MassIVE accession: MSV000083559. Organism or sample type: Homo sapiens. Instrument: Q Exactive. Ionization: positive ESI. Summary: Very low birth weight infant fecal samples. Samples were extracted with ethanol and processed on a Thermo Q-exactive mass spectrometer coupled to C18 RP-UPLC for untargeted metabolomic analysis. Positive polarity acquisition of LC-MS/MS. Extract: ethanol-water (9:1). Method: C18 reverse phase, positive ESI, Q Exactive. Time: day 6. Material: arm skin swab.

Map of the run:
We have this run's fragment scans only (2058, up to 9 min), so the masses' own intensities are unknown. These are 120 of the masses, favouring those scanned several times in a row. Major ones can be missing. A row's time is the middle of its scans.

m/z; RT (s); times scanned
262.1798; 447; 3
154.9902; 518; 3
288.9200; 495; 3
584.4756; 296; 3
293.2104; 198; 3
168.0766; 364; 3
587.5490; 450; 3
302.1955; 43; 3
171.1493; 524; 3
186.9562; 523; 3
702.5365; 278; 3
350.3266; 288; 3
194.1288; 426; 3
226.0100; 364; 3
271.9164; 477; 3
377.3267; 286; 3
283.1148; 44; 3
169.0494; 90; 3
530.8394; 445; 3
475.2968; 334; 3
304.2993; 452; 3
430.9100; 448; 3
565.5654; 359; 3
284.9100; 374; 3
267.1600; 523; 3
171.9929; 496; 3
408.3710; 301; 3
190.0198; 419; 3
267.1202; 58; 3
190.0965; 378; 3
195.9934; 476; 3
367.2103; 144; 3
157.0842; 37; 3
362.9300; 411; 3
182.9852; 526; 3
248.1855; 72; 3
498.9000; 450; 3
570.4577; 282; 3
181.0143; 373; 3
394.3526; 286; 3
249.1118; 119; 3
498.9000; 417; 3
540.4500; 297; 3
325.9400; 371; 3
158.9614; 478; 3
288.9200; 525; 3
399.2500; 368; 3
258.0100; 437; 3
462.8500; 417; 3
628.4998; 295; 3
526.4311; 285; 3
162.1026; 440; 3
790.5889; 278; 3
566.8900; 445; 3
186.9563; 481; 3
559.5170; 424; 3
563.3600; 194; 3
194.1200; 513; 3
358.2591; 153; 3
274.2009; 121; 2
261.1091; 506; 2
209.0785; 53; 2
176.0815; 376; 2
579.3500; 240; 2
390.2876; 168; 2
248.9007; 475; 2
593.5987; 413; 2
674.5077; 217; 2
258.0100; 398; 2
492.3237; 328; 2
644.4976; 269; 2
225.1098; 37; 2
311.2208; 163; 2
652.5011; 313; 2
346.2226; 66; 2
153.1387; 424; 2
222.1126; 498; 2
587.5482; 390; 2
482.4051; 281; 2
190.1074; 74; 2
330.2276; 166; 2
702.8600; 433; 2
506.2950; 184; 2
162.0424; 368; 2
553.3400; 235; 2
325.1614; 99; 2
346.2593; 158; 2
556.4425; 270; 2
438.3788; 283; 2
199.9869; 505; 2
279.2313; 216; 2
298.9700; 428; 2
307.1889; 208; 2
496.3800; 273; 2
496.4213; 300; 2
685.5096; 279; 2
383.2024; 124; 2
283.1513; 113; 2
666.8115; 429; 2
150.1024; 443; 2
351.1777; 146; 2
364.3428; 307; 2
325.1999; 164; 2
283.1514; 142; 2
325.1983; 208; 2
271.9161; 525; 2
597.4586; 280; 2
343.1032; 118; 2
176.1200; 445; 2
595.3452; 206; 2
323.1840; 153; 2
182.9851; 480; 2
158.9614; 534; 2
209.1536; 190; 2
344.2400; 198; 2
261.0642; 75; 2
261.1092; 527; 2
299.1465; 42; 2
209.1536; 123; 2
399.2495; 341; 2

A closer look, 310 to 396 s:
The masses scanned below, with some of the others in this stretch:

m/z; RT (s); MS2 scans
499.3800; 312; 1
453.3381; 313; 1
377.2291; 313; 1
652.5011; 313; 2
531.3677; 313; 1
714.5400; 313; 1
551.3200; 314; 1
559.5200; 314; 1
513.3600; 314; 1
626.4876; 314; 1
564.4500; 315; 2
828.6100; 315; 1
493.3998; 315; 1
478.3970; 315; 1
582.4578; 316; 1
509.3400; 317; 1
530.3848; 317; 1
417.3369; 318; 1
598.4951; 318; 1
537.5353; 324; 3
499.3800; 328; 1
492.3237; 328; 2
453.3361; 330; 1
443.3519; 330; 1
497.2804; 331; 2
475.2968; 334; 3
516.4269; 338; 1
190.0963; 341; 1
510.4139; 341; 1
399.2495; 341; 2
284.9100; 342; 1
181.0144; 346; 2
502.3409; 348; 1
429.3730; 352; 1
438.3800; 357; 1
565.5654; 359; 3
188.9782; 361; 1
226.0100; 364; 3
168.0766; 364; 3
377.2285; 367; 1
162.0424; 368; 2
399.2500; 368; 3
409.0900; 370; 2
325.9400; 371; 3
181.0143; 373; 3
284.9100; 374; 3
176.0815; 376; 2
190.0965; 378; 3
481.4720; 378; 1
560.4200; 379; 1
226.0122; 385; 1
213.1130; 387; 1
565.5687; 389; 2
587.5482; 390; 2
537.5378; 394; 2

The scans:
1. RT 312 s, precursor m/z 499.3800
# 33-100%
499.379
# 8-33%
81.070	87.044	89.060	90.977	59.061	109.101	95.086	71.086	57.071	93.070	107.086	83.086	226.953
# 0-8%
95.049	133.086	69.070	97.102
Ion formula probably C32H51O4+. A better scan would help confirm this.
Peak assignments:
  m/z 57.071 C4H9+
  m/z 69.070 C5H9+
  m/z 71.086 C5H11+
  m/z 81.070 C6H9+
  m/z 83.086 C6H11+
  m/z 87.044 C4H7O2+
  m/z 93.070 C7H9+
  m/z 95.049 C6H7O+
  m/z 95.086 C7H11+
  m/z 97.102 C7H13+
  m/z 107.086 C8H11+
  m/z 109.101 C8H13+
  m/z 499.379 precursor

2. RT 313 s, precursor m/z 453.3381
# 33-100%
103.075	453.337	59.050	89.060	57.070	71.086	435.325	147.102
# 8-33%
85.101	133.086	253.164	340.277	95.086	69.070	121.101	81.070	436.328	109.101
Ion formula probably C30H45O3+. A better scan would help confirm this.
Peak assignments:
  m/z 57.070 C4H9+
  m/z 59.050 C3H7O+
  m/z 69.070 C5H9+
  m/z 71.086 C5H11+
  m/z 81.070 C6H9+
  m/z 85.101 C6H13+
  m/z 95.086 C7H11+
  m/z 103.075 C5H11O2+
  m/z 109.101 C8H13+
  m/z 147.102 C7H15O3+
  m/z 340.277 C24H36O+•
  m/z 435.325 C30H43O2+ (H2O lost)
  m/z 453.337 precursor

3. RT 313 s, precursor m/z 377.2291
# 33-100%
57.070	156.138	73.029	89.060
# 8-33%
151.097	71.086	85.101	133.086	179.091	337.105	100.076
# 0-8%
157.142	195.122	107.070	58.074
Candidate ion formulas, none certain: C17H33N2O7+, score 0.10. Small ions: 156.138 C9H18NO+, 89.060 C4H9O2+, 85.101 C6H13+, 73.029 C3H5O2+, 71.086 C5H11+, 57.070 C4H9+. Commonly read as 89.060 (polyethylene glycol unit), though other structures fit.

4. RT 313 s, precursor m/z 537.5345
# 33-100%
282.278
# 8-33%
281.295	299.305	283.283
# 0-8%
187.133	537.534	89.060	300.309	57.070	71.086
[M+H]+ of C34H68N2O2; a weak lead is N-[2-(hexadecanoylamino)ethyl]hexadecanamide, CCCCCCCCCCCCCCCC(=O)NCCNC(=O)CCCCCCCCCCCCCCC or something close to it. Class: Fatty Acyls.
Peak assignments:
  m/z 57.070 C4H9+
  m/z 281.295 C18H37N2+
  m/z 282.278 C18H36NO+
  m/z 299.305 C18H39N2O+
  m/z 537.534 precursor

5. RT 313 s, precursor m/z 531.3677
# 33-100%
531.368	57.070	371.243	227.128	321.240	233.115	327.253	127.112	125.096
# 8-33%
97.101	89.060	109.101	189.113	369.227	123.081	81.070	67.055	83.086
Small ions: 109.101 C8H13+, 97.101 C7H13+, 89.060 C4H9O2+, 83.086 C6H11+, 81.070 C6H9+, 67.055 C5H7+, 57.070 C4H9+. Commonly read as 89.060 (polyethylene glycol unit), though other structures fit.

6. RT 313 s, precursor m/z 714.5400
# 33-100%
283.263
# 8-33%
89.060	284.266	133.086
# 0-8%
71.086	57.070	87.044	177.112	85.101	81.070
[M+NH4]+ of C36H72O12; probably CCCCCCCCCCCCCCCC(=O)OCCOCCOCCOCCOCCOCCOCCOCCOCCOCCO or a near isomer. Class: Fatty Acyls.
Peak assignments:
  m/z 57.070 C4H9+
  m/z 71.086 C5H11+
  m/z 87.044 C4H7O2+
  m/z 89.060 C4H9O2+
  m/z 133.086 C6H13O3+
  m/z 283.263 C18H35O2+

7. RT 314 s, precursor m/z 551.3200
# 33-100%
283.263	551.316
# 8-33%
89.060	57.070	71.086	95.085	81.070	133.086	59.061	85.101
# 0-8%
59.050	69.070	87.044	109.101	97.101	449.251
Ion C28H48NaO9+, likely [M+Na]+ of C28H48O9; structure open.
Peak assignments:
  m/z 57.070 C4H9+
  m/z 59.050 C3H7O+
  m/z 69.070 C5H9+
  m/z 71.086 C5H11+
  m/z 81.070 C6H9+
  m/z 85.101 C6H13+
  m/z 87.044 C4H7O2+
  m/z 89.060 C4H9O2+
  m/z 95.085 C7H11+
  m/z 109.101 C8H13+
  m/z 133.086 C6H13O3+
  m/z 283.263 C18H35O2+
  m/z 551.316 precursor

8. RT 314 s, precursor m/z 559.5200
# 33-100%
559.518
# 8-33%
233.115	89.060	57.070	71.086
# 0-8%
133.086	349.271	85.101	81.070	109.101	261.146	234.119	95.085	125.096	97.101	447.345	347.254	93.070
Ion formula probably C34H68N2NaO2+. Another ion of the same compound would help confirm this.
Peak assignments:
  m/z 57.070 C4H9+
  m/z 71.086 C5H11+
  m/z 81.070 C6H9+
  m/z 85.101 C6H13+
  m/z 93.070 C7H9+
  m/z 95.085 C7H11+
  m/z 97.101 C7H13+
  m/z 109.101 C8H13+
  m/z 125.096 C8H13O+
  m/z 559.518 precursor

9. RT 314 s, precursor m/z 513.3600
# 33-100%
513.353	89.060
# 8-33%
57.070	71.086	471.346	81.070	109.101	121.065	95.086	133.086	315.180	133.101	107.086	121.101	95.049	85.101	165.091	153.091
Small ions: 133.101 C10H13+, 109.101 C8H13+, 107.086 C8H11+, 95.086 C7H11+, 89.060 C4H9O2+, 85.101 C6H13+, 81.070 C6H9+, 71.086 C5H11+, 57.070 C4H9+. Commonly read as 89.060 (polyethylene glycol unit), though other structures fit.

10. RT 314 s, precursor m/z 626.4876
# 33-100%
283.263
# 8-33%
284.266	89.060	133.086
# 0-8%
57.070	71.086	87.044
[M+NH4]+ of C32H64O10; probably CCCCCCCCCCCCCCCC(=O)OCCOCCOCCOCCOCCOCCOCCOCCO or a near isomer. Class: Fatty Acyls.
Peak assignments:
  m/z 57.070 C4H9+
  m/z 89.060 C4H9O2+
  m/z 133.086 C6H13O3+
  m/z 283.263 C18H35O2+

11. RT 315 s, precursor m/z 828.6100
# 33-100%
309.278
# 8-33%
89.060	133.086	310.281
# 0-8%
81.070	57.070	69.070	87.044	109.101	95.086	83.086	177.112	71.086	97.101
[M+NH4]+ of C42H82O14; a weak lead is CCCCCCCCC=CCCCCCCCC(=O)OCCOCCOCCOCCOCCOCCOCCOCCOCCOCCOCCOCCO or something close to it.
Peak assignments:
  m/z 57.070 C4H9+
  m/z 69.070 C5H9+
  m/z 81.070 C6H9+
  m/z 83.086 C6H11+
  m/z 87.044 C4H7O2+
  m/z 89.060 C4H9O2+
  m/z 95.086 C7H11+
  m/z 109.101 C8H13+
  m/z 133.086 C6H13O3+
  m/z 177.112 C8H17O4+
  m/z 309.278 C20H37O2+

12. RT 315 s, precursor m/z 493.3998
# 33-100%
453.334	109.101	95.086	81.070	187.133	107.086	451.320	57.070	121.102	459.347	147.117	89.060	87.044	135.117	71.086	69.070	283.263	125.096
Small ions: 147.117 C11H15+, 135.117 C10H15+, 109.101 C8H13+, 107.086 C8H11+, 95.086 C7H11+, 89.060 C4H9O2+, 87.044 C4H7O2+, 81.070 C6H9+, 71.086 C5H11+, 69.070 C5H9+, 57.070 C4H9+. Commonly read as 89.060 (polyethylene glycol unit), though other structures fit.

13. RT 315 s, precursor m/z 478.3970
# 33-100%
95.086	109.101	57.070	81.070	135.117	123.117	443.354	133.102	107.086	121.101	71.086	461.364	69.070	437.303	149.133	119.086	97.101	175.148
Small ions: 149.133 C11H17+, 135.117 C10H15+, 133.102 C10H13+, 123.117 C9H15+, 119.086 C9H11+, 109.101 C8H13+, 107.086 C8H11+, 97.101 C7H13+, 95.086 C7H11+, 81.070 C6H9+, 71.086 C5H11+, 69.070 C5H9+, 57.070 C4H9+.

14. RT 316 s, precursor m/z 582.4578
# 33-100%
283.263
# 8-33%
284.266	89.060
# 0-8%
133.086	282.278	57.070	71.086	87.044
[M+NH4]+ of C30H60O9; probably CCCCCCCCCCCCCCCC(=O)OCCOCCOCCOCCOCCOCCOCCO or a near isomer.
Peak assignments:
  m/z 57.070 C4H9+
  m/z 89.060 C4H9O2+
  m/z 133.086 C6H13O3+
  m/z 282.278 C18H36NO+
  m/z 283.263 C18H35O2+

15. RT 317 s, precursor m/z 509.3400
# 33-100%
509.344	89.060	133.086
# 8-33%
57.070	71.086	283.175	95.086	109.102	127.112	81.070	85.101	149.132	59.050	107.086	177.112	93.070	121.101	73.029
Small ions: 149.132 C11H17+, 109.102 C8H13+, 107.086 C8H11+, 95.086 C7H11+, 93.070 C7H9+, 89.060 C4H9O2+, 85.101 C6H13+, 81.070 C6H9+, 73.029 C3H5O2+, 71.086 C5H11+, 59.050 C3H7O+, 57.070 C4H9+. Commonly read as 89.060 (polyethylene glycol unit), though other structures fit.

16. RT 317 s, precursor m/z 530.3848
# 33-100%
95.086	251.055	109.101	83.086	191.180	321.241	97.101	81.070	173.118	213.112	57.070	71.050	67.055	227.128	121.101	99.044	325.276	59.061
Composition C32H52NO5+; not identified further. A better scan would help confirm this.
Peak assignments:
  m/z 57.070 C4H9+
  m/z 67.055 C5H7+
  m/z 71.050 C4H7O+
  m/z 81.070 C6H9+
  m/z 83.086 C6H11+
  m/z 95.086 C7H11+
  m/z 97.101 C7H13+
  m/z 99.044 C5H7O2+
  m/z 109.101 C8H13+
  m/z 173.118 C9H17O3+
  m/z 191.180 C14H23+
  m/z 213.112 C11H17O4+
  m/z 227.128 C12H19O4+
  m/z 321.241 C20H33O3+
  m/z 325.276 C23H35N+•

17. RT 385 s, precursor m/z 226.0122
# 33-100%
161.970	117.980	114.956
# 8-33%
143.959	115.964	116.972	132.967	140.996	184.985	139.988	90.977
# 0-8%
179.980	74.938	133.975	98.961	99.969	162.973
Reads as inorganic or metal-containing ion.

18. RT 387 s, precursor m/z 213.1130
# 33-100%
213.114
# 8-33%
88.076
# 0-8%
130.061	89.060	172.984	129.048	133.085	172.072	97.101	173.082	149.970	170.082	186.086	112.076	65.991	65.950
Ion formula probably C12H13N4+. Another ion of the same compound would help confirm this.

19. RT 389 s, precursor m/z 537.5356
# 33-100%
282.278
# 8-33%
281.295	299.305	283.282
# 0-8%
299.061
[M+H]+ of C34H68N2O2; a weak lead is N-[2-(hexadecanoylamino)ethyl]hexadecanamide, CCCCCCCCCCCCCCCC(=O)NCCNC(=O)CCCCCCCCCCCCCCC or something close to it. Class: Fatty Acyls.
Peak assignments:
  m/z 281.295 C18H37N2+
  m/z 282.278 C18H36NO+
  m/z 299.305 C18H39N2O+

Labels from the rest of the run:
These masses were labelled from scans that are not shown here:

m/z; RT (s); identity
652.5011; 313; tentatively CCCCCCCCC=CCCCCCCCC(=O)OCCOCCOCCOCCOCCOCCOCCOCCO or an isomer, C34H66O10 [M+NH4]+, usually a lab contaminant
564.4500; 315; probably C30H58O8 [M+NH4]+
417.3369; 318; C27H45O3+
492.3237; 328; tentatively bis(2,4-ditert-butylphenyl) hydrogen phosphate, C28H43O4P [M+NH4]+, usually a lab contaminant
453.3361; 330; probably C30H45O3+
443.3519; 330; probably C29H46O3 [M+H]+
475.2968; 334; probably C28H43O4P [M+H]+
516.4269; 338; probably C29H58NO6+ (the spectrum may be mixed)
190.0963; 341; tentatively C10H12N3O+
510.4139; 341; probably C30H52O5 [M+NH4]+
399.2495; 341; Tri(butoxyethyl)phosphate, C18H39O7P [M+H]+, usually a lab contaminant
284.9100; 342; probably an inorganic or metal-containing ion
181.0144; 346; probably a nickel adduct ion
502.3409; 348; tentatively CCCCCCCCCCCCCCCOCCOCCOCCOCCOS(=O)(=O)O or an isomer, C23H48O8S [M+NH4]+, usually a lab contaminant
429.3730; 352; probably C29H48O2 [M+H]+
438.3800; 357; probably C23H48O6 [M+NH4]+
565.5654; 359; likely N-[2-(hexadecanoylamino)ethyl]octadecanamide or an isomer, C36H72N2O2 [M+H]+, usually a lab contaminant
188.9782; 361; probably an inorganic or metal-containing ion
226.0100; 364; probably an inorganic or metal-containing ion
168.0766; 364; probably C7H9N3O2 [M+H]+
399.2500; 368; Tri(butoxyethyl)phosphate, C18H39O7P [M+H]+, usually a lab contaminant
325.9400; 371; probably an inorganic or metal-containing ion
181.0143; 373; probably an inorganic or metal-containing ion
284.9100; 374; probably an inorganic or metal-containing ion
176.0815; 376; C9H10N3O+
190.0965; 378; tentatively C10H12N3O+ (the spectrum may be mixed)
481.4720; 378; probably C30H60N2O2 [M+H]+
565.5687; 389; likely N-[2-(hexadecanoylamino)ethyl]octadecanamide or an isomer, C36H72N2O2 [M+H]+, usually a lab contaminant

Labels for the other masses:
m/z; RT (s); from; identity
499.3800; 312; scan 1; tentatively C32H51O4+
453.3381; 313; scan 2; tentatively C30H45O3+
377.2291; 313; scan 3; no label
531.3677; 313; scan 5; no label
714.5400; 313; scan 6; likely CCCCCCCCCCCCCCCC(=O)OCCOCCOCCOCCOCCOCCOCCOCCOCCOCCO or an isomer, C36H72O12 [M+NH4]+, usually a lab contaminant
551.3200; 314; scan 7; probably C28H48O9 [M+Na]+
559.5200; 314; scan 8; tentatively C34H68N2NaO2+
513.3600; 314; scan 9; no label
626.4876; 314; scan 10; likely CCCCCCCCCCCCCCCC(=O)OCCOCCOCCOCCOCCOCCOCCOCCO or an isomer, C32H64O10 [M+NH4]+, usually a lab contaminant
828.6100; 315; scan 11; tentatively CCCCCCCCC=CCCCCCCCC(=O)OCCOCCOCCOCCOCCOCCOCCOCCOCCOCCOCCOCCO or an isomer, C42H82O14 [M+NH4]+, usually a lab contaminant
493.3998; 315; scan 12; no label
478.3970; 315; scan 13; no label
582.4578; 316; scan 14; likely CCCCCCCCCCCCCCCC(=O)OCCOCCOCCOCCOCCOCCOCCO or an isomer, C30H60O9 [M+NH4]+, usually a lab contaminant
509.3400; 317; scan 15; no label
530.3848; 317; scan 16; probably C32H52NO5+
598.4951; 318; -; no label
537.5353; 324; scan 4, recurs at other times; tentatively N-[2-(hexadecanoylamino)ethyl]hexadecanamide or an isomer, C34H68N2O2 [M+H]+, usually a lab contaminant (perhaps background, or a peak's tail)
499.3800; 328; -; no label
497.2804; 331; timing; probably [M+Na]+ of the molecule that gives 492.3237 (C28H43O4P), usually a lab contaminant
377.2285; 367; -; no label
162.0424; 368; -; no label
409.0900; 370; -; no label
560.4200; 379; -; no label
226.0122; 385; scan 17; probably an inorganic or metal-containing ion
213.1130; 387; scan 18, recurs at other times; tentatively C12H13N4+ (perhaps background, or a peak's tail)
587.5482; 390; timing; probably [M+Na]+ of the molecule that gives 565.5687 (likely N-[2-(hexadecanoylamino)ethyl]octadecanamide or an isomer), usually a lab contaminant
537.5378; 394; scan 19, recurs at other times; tentatively N-[2-(hexadecanoylamino)ethyl]hexadecanamide or an isomer, C34H68N2O2 [M+H]+, usually a lab contaminant (perhaps background, or a peak's tail)

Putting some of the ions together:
- At 328 s, 2 masses probably come from one molecule, tentatively bis(2,4-ditert-butylphenyl) hydrogen phosphate (C28H43O4P), usually a lab contaminant: 492.3237 [M+NH4]+ and 497.2804 [M+Na]+.
- At 389 s, 2 masses probably come from one molecule, likely N-[2-(hexadecanoylamino)ethyl]octadecanamide or an isomer (C36H72N2O2), usually a lab contaminant: 565.5687 [M+H]+ and 587.5482 [M+Na]+.